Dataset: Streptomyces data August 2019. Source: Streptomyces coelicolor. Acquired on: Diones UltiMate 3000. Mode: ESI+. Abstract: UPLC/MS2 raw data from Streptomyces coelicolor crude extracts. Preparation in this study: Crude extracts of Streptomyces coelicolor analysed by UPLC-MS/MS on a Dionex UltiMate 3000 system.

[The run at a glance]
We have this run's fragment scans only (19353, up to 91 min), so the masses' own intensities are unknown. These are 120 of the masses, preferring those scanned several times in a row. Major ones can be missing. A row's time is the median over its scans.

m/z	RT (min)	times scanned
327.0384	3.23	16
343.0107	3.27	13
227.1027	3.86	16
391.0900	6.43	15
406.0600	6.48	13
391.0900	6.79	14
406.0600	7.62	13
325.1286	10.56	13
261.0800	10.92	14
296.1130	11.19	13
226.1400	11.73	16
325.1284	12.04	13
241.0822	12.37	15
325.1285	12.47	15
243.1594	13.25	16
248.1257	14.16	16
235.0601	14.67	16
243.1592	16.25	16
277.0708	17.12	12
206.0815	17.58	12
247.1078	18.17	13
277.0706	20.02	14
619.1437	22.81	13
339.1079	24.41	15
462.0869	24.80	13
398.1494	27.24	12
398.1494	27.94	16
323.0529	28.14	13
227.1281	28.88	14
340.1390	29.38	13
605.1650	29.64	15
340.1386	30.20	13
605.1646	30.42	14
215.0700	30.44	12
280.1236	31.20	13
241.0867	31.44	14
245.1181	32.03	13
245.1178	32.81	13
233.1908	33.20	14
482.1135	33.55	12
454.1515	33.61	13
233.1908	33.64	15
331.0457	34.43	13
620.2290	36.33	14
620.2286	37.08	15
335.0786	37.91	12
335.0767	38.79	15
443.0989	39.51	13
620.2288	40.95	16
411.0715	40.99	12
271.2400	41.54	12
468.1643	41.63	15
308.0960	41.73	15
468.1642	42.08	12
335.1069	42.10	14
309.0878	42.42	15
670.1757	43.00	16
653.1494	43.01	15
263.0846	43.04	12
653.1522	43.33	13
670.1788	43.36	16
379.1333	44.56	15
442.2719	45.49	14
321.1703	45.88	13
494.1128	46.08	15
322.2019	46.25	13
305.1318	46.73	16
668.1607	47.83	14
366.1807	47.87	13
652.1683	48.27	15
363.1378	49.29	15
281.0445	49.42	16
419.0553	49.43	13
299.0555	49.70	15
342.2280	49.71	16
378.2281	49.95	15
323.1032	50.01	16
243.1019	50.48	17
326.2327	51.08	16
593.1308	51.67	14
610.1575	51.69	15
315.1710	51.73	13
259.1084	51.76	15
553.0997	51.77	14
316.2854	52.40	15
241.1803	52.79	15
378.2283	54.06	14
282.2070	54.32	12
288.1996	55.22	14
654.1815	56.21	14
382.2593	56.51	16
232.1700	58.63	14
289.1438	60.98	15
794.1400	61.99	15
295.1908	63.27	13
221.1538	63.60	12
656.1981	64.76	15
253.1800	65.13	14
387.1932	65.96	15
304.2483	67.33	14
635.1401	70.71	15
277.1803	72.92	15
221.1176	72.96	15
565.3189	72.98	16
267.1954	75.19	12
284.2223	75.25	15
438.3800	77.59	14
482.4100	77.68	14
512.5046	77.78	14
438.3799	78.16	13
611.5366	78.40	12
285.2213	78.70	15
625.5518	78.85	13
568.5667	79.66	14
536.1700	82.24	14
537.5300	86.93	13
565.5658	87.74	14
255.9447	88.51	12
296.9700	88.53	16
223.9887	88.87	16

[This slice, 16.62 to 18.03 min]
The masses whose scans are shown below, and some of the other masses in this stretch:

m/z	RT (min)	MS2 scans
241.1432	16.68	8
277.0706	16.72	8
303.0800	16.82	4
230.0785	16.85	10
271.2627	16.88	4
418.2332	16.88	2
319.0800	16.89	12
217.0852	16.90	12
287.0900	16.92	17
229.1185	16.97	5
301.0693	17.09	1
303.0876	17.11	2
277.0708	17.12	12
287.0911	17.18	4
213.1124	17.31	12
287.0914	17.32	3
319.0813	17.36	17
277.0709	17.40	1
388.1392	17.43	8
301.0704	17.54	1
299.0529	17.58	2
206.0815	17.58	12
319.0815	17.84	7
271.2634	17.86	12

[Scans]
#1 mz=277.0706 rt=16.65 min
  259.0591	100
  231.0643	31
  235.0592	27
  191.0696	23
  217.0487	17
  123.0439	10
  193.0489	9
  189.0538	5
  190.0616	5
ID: Ion C14H13O6+, likely [M+H]+ of C14H12O6; structure open. Confidence 0.99.
Fragment ions:
- 123.0439: C7H7O2+ (C7H6O4 lost)
- 189.0538: C11H9O3+ (C3H4O3 lost)
- 191.0696: C11H11O3+ (C3H2O3 lost)
- 193.0489: C10H9O4+ (C4H4O2 lost)
- 217.0487: C12H9O4+ (C2H4O2 lost)
- 231.0643: C13H11O4+ (CH2O2 lost)
- 235.0592: C12H11O5+ (C2H2O lost)
- 259.0591: C14H11O5+ (H2O lost)
Candidates for C14H12O6 [M+H]+, with the chance of each:
- CC(=O)c1c(O)cc(O)cc1Cc1cc(O)cc(=O)o1 (24%)
- none of these (76%)

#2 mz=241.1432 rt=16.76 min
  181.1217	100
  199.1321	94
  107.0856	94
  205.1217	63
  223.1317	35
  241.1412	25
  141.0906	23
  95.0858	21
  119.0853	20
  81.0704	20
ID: Ion C13H21O4+, likely [M+H]+ of C13H20O4; structure open. Confidence 0.89.
Fragment ions:
- 81.0704: C6H9+ (C7H12O4 lost)
- 95.0858: C7H11+ (C6H10O4 lost)
- 107.0856: C8H11+ (C5H10O4 lost)
- 119.0853: C9H11+ (C4H10O4 lost)
- 141.0906: C8H13O2+ (C5H8O2 lost)
- 181.1217: C11H17O2+ (C2H4O2 lost)
- 199.1321: C11H19O3+ (C2H2O lost)
- 205.1217: C13H17O2+ (2 H2O lost)
- 223.1317: C13H19O3+ (H2O lost)
- 241.1412: precursor

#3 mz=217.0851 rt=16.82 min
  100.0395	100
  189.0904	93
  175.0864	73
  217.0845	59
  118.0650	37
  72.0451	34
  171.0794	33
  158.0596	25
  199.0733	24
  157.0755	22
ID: Losses from the precursor: H2O to 199.0733, CO to 189.0904, CH2O2 to 171.0794. Fragments with one fitting formula: 157.0755 C10H9N2+, 72.0451 C3H6NO+. No confident formula. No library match.

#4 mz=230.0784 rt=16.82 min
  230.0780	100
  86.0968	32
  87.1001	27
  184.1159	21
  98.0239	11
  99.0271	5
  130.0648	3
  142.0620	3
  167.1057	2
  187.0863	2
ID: Ion formula probably C11H13NNaO3+.

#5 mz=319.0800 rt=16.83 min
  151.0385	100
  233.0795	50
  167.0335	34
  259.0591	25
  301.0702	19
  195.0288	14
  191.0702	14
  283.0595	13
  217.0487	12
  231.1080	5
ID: [M+H]+ of C16H14O7, probably SEK-4b, Cc1cc(O)cc2c1C(=O)CC(O)(Cc1cc(O)cc(=O)o1)O2. Confidence 0.79.
Fragment ions:
- 151.0385: C8H7O3+ (C8H8O4 lost)
- 167.0335: C8H7O4+ (C8H8O3 lost)
- 191.0702: C11H11O3+ (C5H4O4 lost)
- 195.0288: C9H7O5+ (C7H8O2 lost)
- 217.0487: C12H9O4+ (C4H6O3 lost)
- 233.0795: C13H13O4+ (C3H2O3 lost)
- 259.0591: C14H11O5+ (C2H4O2 lost)
- 283.0595: C16H11O5+ (2 H2O lost)
- 301.0702: C16H13O6+ (H2O lost)
Candidates for C16H14O7 [M+H]+, with the chance of each:
- SEK-4b, Cc1cc(O)cc2c1C(=O)CC(O)(Cc1cc(O)cc(=O)o1)O2 (79%)
- Cc1cc(O)cc2oc(CC(=O)CC(=O)CC(=O)O)cc(=O)c12 (4%)
- none of these (17%)

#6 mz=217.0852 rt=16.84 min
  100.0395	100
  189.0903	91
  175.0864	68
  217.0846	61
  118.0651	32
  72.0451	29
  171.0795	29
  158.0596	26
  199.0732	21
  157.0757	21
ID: Losses from the precursor: H2O to 199.0732, CO to 189.0903, CH2O2 to 171.0795. Fragments with one fitting formula: 157.0757 C10H9N2+, 72.0451 C3H6NO+. No confident formula. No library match.

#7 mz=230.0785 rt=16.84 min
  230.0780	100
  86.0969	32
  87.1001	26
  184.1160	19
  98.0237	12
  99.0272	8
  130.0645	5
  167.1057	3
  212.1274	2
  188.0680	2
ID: Ion formula probably C11H13NNaO3+.

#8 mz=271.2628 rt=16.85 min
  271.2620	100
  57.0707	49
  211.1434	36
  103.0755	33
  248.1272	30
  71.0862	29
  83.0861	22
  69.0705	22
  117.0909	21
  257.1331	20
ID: Fragments with one fitting formula: 103.0755 C5H11O2+, 83.0861 C6H11+, 71.0862 C5H11+, 69.0705 C5H9+. No confident formula. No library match.

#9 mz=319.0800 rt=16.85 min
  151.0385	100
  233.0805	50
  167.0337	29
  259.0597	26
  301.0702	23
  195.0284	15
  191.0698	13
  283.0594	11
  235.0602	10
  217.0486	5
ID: [M+H]+ of C16H14O7, probably SEK-4b, Cc1cc(O)cc2c1C(=O)CC(O)(Cc1cc(O)cc(=O)o1)O2. Confidence 0.79.
Fragment ions:
- 151.0385: C8H7O3+ (C8H8O4 lost)
- 167.0337: C8H7O4+ (C8H8O3 lost)
- 191.0698: C11H11O3+ (C5H4O4 lost)
- 195.0284: C9H7O5+ (C7H8O2 lost)
- 217.0486: C12H9O4+ (C4H6O3 lost)
- 233.0805: C13H13O4+ (C3H2O3 lost)
- 235.0602: C12H11O5+ (C4H4O2 lost)
- 259.0597: C14H11O5+ (C2H4O2 lost)
- 283.0594: C16H11O5+ (2 H2O lost)
- 301.0702: C16H13O6+ (H2O lost)
Candidates for C16H14O7 [M+H]+, with the chance of each:
- SEK-4b, Cc1cc(O)cc2c1C(=O)CC(O)(Cc1cc(O)cc(=O)o1)O2 (79%)
- Cc1cc(O)cc2oc(CC(=O)CC(=O)CC(=O)O)cc(=O)c12 (4%)
- none of these (17%)

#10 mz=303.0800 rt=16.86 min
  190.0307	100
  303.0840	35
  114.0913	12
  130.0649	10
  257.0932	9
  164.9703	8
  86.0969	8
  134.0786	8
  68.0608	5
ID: Ranked ion formulas (unconfirmed): C15H15N2O3S+, score 0.63. If right, neutral C15H14N2O3S, [M+H]+. If C15H15N2O3S+: fragment formulas: 190.0307 C10H8NOS+, 130.0649 C9H8N+. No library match.

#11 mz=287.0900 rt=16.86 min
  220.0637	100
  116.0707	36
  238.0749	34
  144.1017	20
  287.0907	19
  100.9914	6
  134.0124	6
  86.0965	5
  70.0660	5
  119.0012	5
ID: Fragments with one fitting formula: 144.1017 C7H14NO2+, 116.0707 C5H10NO2+, 86.0965 C5H12N+. No confident formula. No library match.

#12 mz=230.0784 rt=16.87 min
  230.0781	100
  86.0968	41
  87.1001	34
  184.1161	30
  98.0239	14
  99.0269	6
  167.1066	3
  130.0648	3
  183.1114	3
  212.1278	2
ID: Ion formula probably C11H13NNaO3+.

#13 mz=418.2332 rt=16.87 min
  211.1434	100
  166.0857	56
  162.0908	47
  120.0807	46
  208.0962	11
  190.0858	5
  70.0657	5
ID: Ion C22H32N3O5+, likely [M+H]+ of C22H31N3O5; structure open. Confidence 0.85.
Fragment ions:
- 70.0657: C4H8N+
- 120.0807: C8H10N+
- 162.0908: C10H12NO+
- 166.0857: C9H12NO2+
- 190.0858: C11H12NO2+
- 208.0962: C11H14NO3+
- 211.1434: C11H19N2O2+

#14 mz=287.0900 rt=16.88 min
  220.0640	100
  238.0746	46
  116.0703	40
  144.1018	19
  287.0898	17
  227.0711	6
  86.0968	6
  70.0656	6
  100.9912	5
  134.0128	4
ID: Fragments with one fitting formula: 144.1018 C7H14NO2+, 116.0703 C5H10NO2+, 86.0968 C5H12N+, 70.0656 C4H8N+. No confident formula. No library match.

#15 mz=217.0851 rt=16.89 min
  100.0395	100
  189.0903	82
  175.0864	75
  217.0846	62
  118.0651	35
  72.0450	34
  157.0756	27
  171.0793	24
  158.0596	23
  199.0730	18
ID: Ion formula probably C13H13O3+. This spectrum alone may not be enough to confirm it. Much of the strong signal is not assigned to this ion.

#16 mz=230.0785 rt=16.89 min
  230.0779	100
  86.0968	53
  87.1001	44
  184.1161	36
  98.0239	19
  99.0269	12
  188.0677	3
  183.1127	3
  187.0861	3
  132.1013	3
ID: Ion formula probably C11H13NNaO3+.

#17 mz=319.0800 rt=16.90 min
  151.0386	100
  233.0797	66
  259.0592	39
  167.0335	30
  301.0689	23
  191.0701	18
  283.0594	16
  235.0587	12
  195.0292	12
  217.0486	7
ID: [M+H]+ of C16H14O7, probably SEK-4b, Cc1cc(O)cc2c1C(=O)CC(O)(Cc1cc(O)cc(=O)o1)O2. Confidence 0.79.
Fragment ions:
- 151.0386: C8H7O3+ (C8H8O4 lost)
- 167.0335: C8H7O4+ (C8H8O3 lost)
- 191.0701: C11H11O3+ (C5H4O4 lost)
- 195.0292: C9H7O5+ (C7H8O2 lost)
- 217.0486: C12H9O4+ (C4H6O3 lost)
- 233.0797: C13H13O4+ (C3H2O3 lost)
- 235.0587: C12H11O5+ (C4H4O2 lost)
- 259.0592: C14H11O5+ (C2H4O2 lost)
- 283.0594: C16H11O5+ (2 H2O lost)
- 301.0689: C16H13O6+ (H2O lost)
Candidates for C16H14O7 [M+H]+, with the chance of each:
- SEK-4b, Cc1cc(O)cc2c1C(=O)CC(O)(Cc1cc(O)cc(=O)o1)O2 (79%)
- Cc1cc(O)cc2oc(CC(=O)CC(=O)CC(=O)O)cc(=O)c12 (4%)
- none of these (17%)

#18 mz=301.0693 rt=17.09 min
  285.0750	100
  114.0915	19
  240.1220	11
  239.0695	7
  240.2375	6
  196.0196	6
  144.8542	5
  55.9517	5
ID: Ion formula probably C16H13O6+. This scan alone may not settle the call.

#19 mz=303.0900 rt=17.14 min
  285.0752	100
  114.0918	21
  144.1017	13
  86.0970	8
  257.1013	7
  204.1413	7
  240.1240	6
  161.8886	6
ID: Fragments with one fitting formula: 86.0970 C5H12N+. No confident formula. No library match.

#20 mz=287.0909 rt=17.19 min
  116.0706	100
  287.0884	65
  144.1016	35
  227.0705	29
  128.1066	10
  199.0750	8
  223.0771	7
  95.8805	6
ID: Losses from the precursor: C2H4O2 to 227.0705. Fragments with one fitting formula: 116.0706 C5H10NO2+. No confident formula. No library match.

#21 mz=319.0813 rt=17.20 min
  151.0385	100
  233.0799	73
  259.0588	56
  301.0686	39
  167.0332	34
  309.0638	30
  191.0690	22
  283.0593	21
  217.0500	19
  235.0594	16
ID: [M+H]+ of C16H14O7, probably SEK-4b, Cc1cc(O)cc2c1C(=O)CC(O)(Cc1cc(O)cc(=O)o1)O2. Confidence 0.78.
Fragment ions:
- 151.0385: C8H7O3+ (C8H8O4 lost)
- 167.0332: C8H7O4+ (C8H8O3 lost)
- 191.0690: C11H11O3+ (C5H4O4 lost)
- 217.0500: C12H9O4+ (C4H6O3 lost)
- 233.0799: C13H13O4+ (C3H2O3 lost)
- 235.0594: C12H11O5+ (C4H4O2 lost)
- 259.0588: C14H11O5+ (C2H4O2 lost)
- 283.0593: C16H11O5+ (2 H2O lost)
- 301.0686: C16H13O6+ (H2O lost)
Candidates for C16H14O7 [M+H]+, with the chance of each:
- SEK-4b, Cc1cc(O)cc2c1C(=O)CC(O)(Cc1cc(O)cc(=O)o1)O2 (78%)
- Cc1cc(O)cc2oc(CC(=O)CC(=O)CC(=O)O)cc(=O)c12 (4%)
- none of these (18%)

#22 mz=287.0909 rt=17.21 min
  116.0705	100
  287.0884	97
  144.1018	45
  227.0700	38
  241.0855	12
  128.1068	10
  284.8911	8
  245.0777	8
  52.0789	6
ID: Losses from the precursor: CH2O2 to 241.0855, C2H4O2 to 227.0700. Fragments with one fitting formula: 144.1018 C7H14NO2+, 116.0705 C5H10NO2+. Ranked ion formulas (unconfirmed): C11H16ClN4O3+, score 0.13. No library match.

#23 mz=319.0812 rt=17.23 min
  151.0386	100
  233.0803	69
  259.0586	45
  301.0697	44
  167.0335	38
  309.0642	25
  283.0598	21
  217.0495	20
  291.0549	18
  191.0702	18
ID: [M+H]+ of C16H14O7, probably SEK-4b, Cc1cc(O)cc2c1C(=O)CC(O)(Cc1cc(O)cc(=O)o1)O2. Confidence 0.79.
Fragment ions:
- 151.0386: C8H7O3+ (C8H8O4 lost)
- 167.0335: C8H7O4+ (C8H8O3 lost)
- 191.0702: C11H11O3+ (C5H4O4 lost)
- 217.0495: C12H9O4+ (C4H6O3 lost)
- 233.0803: C13H13O4+ (C3H2O3 lost)
- 259.0586: C14H11O5+ (C2H4O2 lost)
- 283.0598: C16H11O5+ (2 H2O lost)
- 301.0697: C16H13O6+ (H2O lost)
Candidates for C16H14O7 [M+H]+, with the chance of each:
- SEK-4b, Cc1cc(O)cc2c1C(=O)CC(O)(Cc1cc(O)cc(=O)o1)O2 (79%)
- Cc1cc(O)cc2oc(CC(=O)CC(=O)CC(=O)O)cc(=O)c12 (4%)
- none of these (17%)

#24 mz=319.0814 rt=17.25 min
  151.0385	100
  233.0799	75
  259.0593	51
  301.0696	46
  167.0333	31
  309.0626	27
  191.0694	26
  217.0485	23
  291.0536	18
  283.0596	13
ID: [M+H]+ of C16H14O7, probably SEK-4b, Cc1cc(O)cc2c1C(=O)CC(O)(Cc1cc(O)cc(=O)o1)O2. Confidence 0.78.
Fragment ions:
- 151.0385: C8H7O3+ (C8H8O4 lost)
- 167.0333: C8H7O4+ (C8H8O3 lost)
- 191.0694: C11H11O3+ (C5H4O4 lost)
- 217.0485: C12H9O4+ (C4H6O3 lost)
- 233.0799: C13H13O4+ (C3H2O3 lost)
- 259.0593: C14H11O5+ (C2H4O2 lost)
- 283.0596: C16H11O5+ (2 H2O lost)
- 301.0696: C16H13O6+ (H2O lost)
Candidates for C16H14O7 [M+H]+, with the chance of each:
- SEK-4b, Cc1cc(O)cc2c1C(=O)CC(O)(Cc1cc(O)cc(=O)o1)O2 (78%)
- Cc1cc(O)cc2oc(CC(=O)CC(=O)CC(=O)O)cc(=O)c12 (4%)
- none of these (18%)

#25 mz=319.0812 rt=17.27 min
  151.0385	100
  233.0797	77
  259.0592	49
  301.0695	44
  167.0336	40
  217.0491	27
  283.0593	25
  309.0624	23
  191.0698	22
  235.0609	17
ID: [M+H]+ of C16H14O7, probably SEK-4b, Cc1cc(O)cc2c1C(=O)CC(O)(Cc1cc(O)cc(=O)o1)O2. Confidence 0.79.
Fragment ions:
- 151.0385: C8H7O3+ (C8H8O4 lost)
- 167.0336: C8H7O4+ (C8H8O3 lost)
- 191.0698: C11H11O3+ (C5H4O4 lost)
- 217.0491: C12H9O4+ (C4H6O3 lost)
- 233.0797: C13H13O4+ (C3H2O3 lost)
- 235.0609: C12H11O5+ (C4H4O2 lost)
- 259.0592: C14H11O5+ (C2H4O2 lost)
- 283.0593: C16H11O5+ (2 H2O lost)
- 301.0695: C16H13O6+ (H2O lost)
Candidates for C16H14O7 [M+H]+, with the chance of each:
- SEK-4b, Cc1cc(O)cc2c1C(=O)CC(O)(Cc1cc(O)cc(=O)o1)O2 (79%)
- Cc1cc(O)cc2oc(CC(=O)CC(=O)CC(=O)O)cc(=O)c12 (4%)
- none of these (17%)

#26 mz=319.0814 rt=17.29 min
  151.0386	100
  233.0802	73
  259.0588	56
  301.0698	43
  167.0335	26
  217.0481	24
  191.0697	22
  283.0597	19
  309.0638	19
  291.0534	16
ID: [M+H]+ of C16H14O7, probably SEK-4b, Cc1cc(O)cc2c1C(=O)CC(O)(Cc1cc(O)cc(=O)o1)O2. Confidence 0.79.
Fragment ions:
- 151.0386: C8H7O3+ (C8H8O4 lost)
- 167.0335: C8H7O4+ (C8H8O3 lost)
- 191.0697: C11H11O3+ (C5H4O4 lost)
- 217.0481: C12H9O4+ (C4H6O3 lost)
- 233.0802: C13H13O4+ (C3H2O3 lost)
- 259.0588: C14H11O5+ (C2H4O2 lost)
- 283.0597: C16H11O5+ (2 H2O lost)
- 301.0698: C16H13O6+ (H2O lost)
Candidates for C16H14O7 [M+H]+, with the chance of each:
- SEK-4b, Cc1cc(O)cc2c1C(=O)CC(O)(Cc1cc(O)cc(=O)o1)O2 (79%)
- Cc1cc(O)cc2oc(CC(=O)CC(=O)CC(=O)O)cc(=O)c12 (4%)
- none of these (17%)

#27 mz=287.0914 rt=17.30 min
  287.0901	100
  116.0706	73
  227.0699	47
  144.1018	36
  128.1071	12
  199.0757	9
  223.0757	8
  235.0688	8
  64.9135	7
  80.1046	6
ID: Losses from the precursor: C2H4O2 to 227.0699, CH2O2 + H2O to 223.0757. Fragments with one fitting formula: 144.1018 C7H14NO2+, 128.1071 C7H14NO+, 116.0706 C5H10NO2+. No confident formula. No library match.

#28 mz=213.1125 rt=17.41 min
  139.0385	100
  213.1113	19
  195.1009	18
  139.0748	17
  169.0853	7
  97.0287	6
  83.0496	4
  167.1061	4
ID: Composition C11H17O4+; not identified further. Confidence 0.97.
Fragment ions:
- 83.0496: C5H7O+ (C6H10O3 lost)
- 97.0287: C5H5O2+ (C6H12O2 lost)
- 139.0385: C7H7O3+ (C4H10O lost)
- 139.0748: C8H11O2+ (C3H6O2 lost)
- 167.1061: C10H15O2+ (CH2O2 lost)
- 169.0853: C9H13O3+ (C2H4O lost)
- 195.1009: C11H15O3+ (H2O lost)
- 213.1113: precursor

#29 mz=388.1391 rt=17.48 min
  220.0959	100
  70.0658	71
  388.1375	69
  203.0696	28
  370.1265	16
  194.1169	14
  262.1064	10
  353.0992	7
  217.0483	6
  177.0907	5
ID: Ion C20H22NO7+, likely [M+H]+ of C20H21NO7; structure open. Confidence 0.96.
Fragment ions:
- 70.0658: C4H8N+
- 177.0907: C11H13O2+
- 194.1169: C11H16NO2+ (C9H6O5 lost)
- 203.0696: C12H11O3+ (C8H11NO4 lost)
- 217.0483: C12H9O4+ (C8H13NO3 lost)
- 220.0959: C12H14NO3+ (C8H8O4 lost)
- 262.1064: C14H16NO4+ (C6H6O3 lost)
- 370.1265: C20H20NO6+ (H2O lost)
- 388.1375: precursor

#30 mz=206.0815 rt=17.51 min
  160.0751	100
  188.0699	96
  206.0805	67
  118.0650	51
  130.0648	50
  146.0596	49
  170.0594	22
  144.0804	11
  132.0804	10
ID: Putatively Indolelactic acid (C11H11NO3, [M+H]+): O=C(O)C(O)Cc1c[nH]c2ccccc12 No standard was run, so an isomer is possible. Class: Organoheterocyclic compounds / Indoles and derivatives.
Fragment ions:
- 118.0650: C8H8N+ (*c1c[nH]c2ccccc12)
- 130.0648: C9H8N+ indolylmethyl (quinolinium)
- 132.0804: C9H10N+ (*Cc1c[nH]c2ccccc12)
- 144.0804: C10H10N+ (CH2O3 lost)
- 146.0596: C9H8NO+ (C2H4O2 lost)
- 160.0751: C10H10NO+ (CH2O2 lost)
- 170.0594: C11H8NO+ (2 H2O lost)
- 188.0699: C11H10NO2+ (H2O lost)
- 206.0805: precursor

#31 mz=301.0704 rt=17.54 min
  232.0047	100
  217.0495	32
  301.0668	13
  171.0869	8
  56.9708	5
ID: Composition C16H13O6+; not identified further. This scan alone may not settle the call. Much of the strong signal is not assigned to this ion.

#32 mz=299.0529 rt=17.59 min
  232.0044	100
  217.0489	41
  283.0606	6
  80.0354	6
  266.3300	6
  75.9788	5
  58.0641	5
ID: Ion formula probably C14H12NaO6+. Much of the strong signal is not assigned to this ion.

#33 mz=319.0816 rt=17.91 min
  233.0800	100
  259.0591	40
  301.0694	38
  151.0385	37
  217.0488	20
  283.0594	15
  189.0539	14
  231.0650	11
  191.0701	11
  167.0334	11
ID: [M+H]+ of C16H14O7, probably SEK-4b, Cc1cc(O)cc2c1C(=O)CC(O)(Cc1cc(O)cc(=O)o1)O2. Confidence 0.76.
Fragment ions:
- 151.0385: C8H7O3+ (C8H8O4 lost)
- 167.0334: C8H7O4+ (C8H8O3 lost)
- 189.0539: C11H9O3+ (C5H6O4 lost)
- 191.0701: C11H11O3+ (C5H4O4 lost)
- 217.0488: C12H9O4+ (C4H6O3 lost)
- 231.0650: C13H11O4+ (C3H4O3 lost)
- 233.0800: C13H13O4+ (C3H2O3 lost)
- 259.0591: C14H11O5+ (C2H4O2 lost)
- 283.0594: C16H11O5+ (2 H2O lost)
- 301.0694: C16H13O6+ (H2O lost)
Candidates for C16H14O7 [M+H]+, with the chance of each:
- SEK-4b, Cc1cc(O)cc2c1C(=O)CC(O)(Cc1cc(O)cc(=O)o1)O2 (76%)
- Cc1cc(O)cc2oc(CC(=O)CC(=O)CC(=O)O)cc(=O)c12 (4%)
- none of these (20%)

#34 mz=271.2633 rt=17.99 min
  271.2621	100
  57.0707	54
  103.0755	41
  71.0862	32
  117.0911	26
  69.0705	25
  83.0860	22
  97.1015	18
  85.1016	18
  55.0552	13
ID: Ion C17H35O2+, likely [M+H]+ of C17H34O2; structure open. Confidence 0.98. Class: Fatty Acyls.
Fragment ions:
- 57.0707: C4H9+
- 69.0705: C5H9+
- 71.0862: C5H11+
- 83.0860: C6H11+ (C11H24O2 lost)
- 85.1016: C6H13+ (C11H22O2 lost)
- 97.1015: C7H13+ (C10H22O2 lost)
- 103.0755: C5H11O2+ (C12H24 lost)
- 117.0911: C6H13O2+ (C11H22 lost)
- 271.2621: precursor
Candidates for C17H34O2 [M+H]+, with the chance of each:
- Methyl hexadecanoate, CCCCCCCCCCCCCCCC(=O)OC (38%)
- none of these (62%)

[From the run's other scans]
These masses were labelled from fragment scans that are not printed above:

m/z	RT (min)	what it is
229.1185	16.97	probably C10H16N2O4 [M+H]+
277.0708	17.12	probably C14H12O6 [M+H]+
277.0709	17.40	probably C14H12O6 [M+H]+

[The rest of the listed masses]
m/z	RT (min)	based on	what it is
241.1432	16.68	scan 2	probably C13H20O4 [M+H]+
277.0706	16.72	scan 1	probably C14H12O6 [M+H]+
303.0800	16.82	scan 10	unknown
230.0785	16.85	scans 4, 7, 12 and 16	tentatively C11H13NNaO3+
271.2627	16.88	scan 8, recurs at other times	unknown (perhaps background, or a peak's tail)
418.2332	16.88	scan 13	probably C22H31N3O5 [M+H]+
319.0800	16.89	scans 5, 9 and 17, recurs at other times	likely SEK-4b, C16H14O7 [M+H]+ (perhaps background, or a peak's tail)
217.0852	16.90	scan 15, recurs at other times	tentatively C13H13O3+ (the spectrum may be mixed) (perhaps background, or a peak's tail)
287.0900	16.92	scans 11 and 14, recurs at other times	unknown (perhaps background, or a peak's tail)
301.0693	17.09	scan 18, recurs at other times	tentatively C16H13O6+ (perhaps background, or a peak's tail)
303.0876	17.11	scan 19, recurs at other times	unknown (perhaps background, or a peak's tail)
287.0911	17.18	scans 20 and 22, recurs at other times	unknown (perhaps background, or a peak's tail)
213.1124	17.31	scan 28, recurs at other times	C11H17O4+ (perhaps background, or a peak's tail)
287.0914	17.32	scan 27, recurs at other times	unknown (perhaps background, or a peak's tail)
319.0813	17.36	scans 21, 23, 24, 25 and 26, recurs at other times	likely SEK-4b, C16H14O7 [M+H]+ (perhaps background, or a peak's tail)
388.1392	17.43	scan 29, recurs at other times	probably C20H21NO7 [M+H]+ (perhaps background, or a peak's tail)
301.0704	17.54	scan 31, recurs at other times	probably C16H13O6+ (the spectrum may be mixed) (perhaps background, or a peak's tail)
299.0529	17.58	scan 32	tentatively C14H12NaO6+ (the spectrum may be mixed)
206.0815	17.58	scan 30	putatively Indolelactic acid, C11H11NO3 [M+H]+
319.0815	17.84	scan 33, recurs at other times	likely SEK-4b, C16H14O7 [M+H]+ (perhaps background, or a peak's tail)
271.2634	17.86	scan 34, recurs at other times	probably C17H34O2 [M+H]+ (perhaps background, or a peak's tail)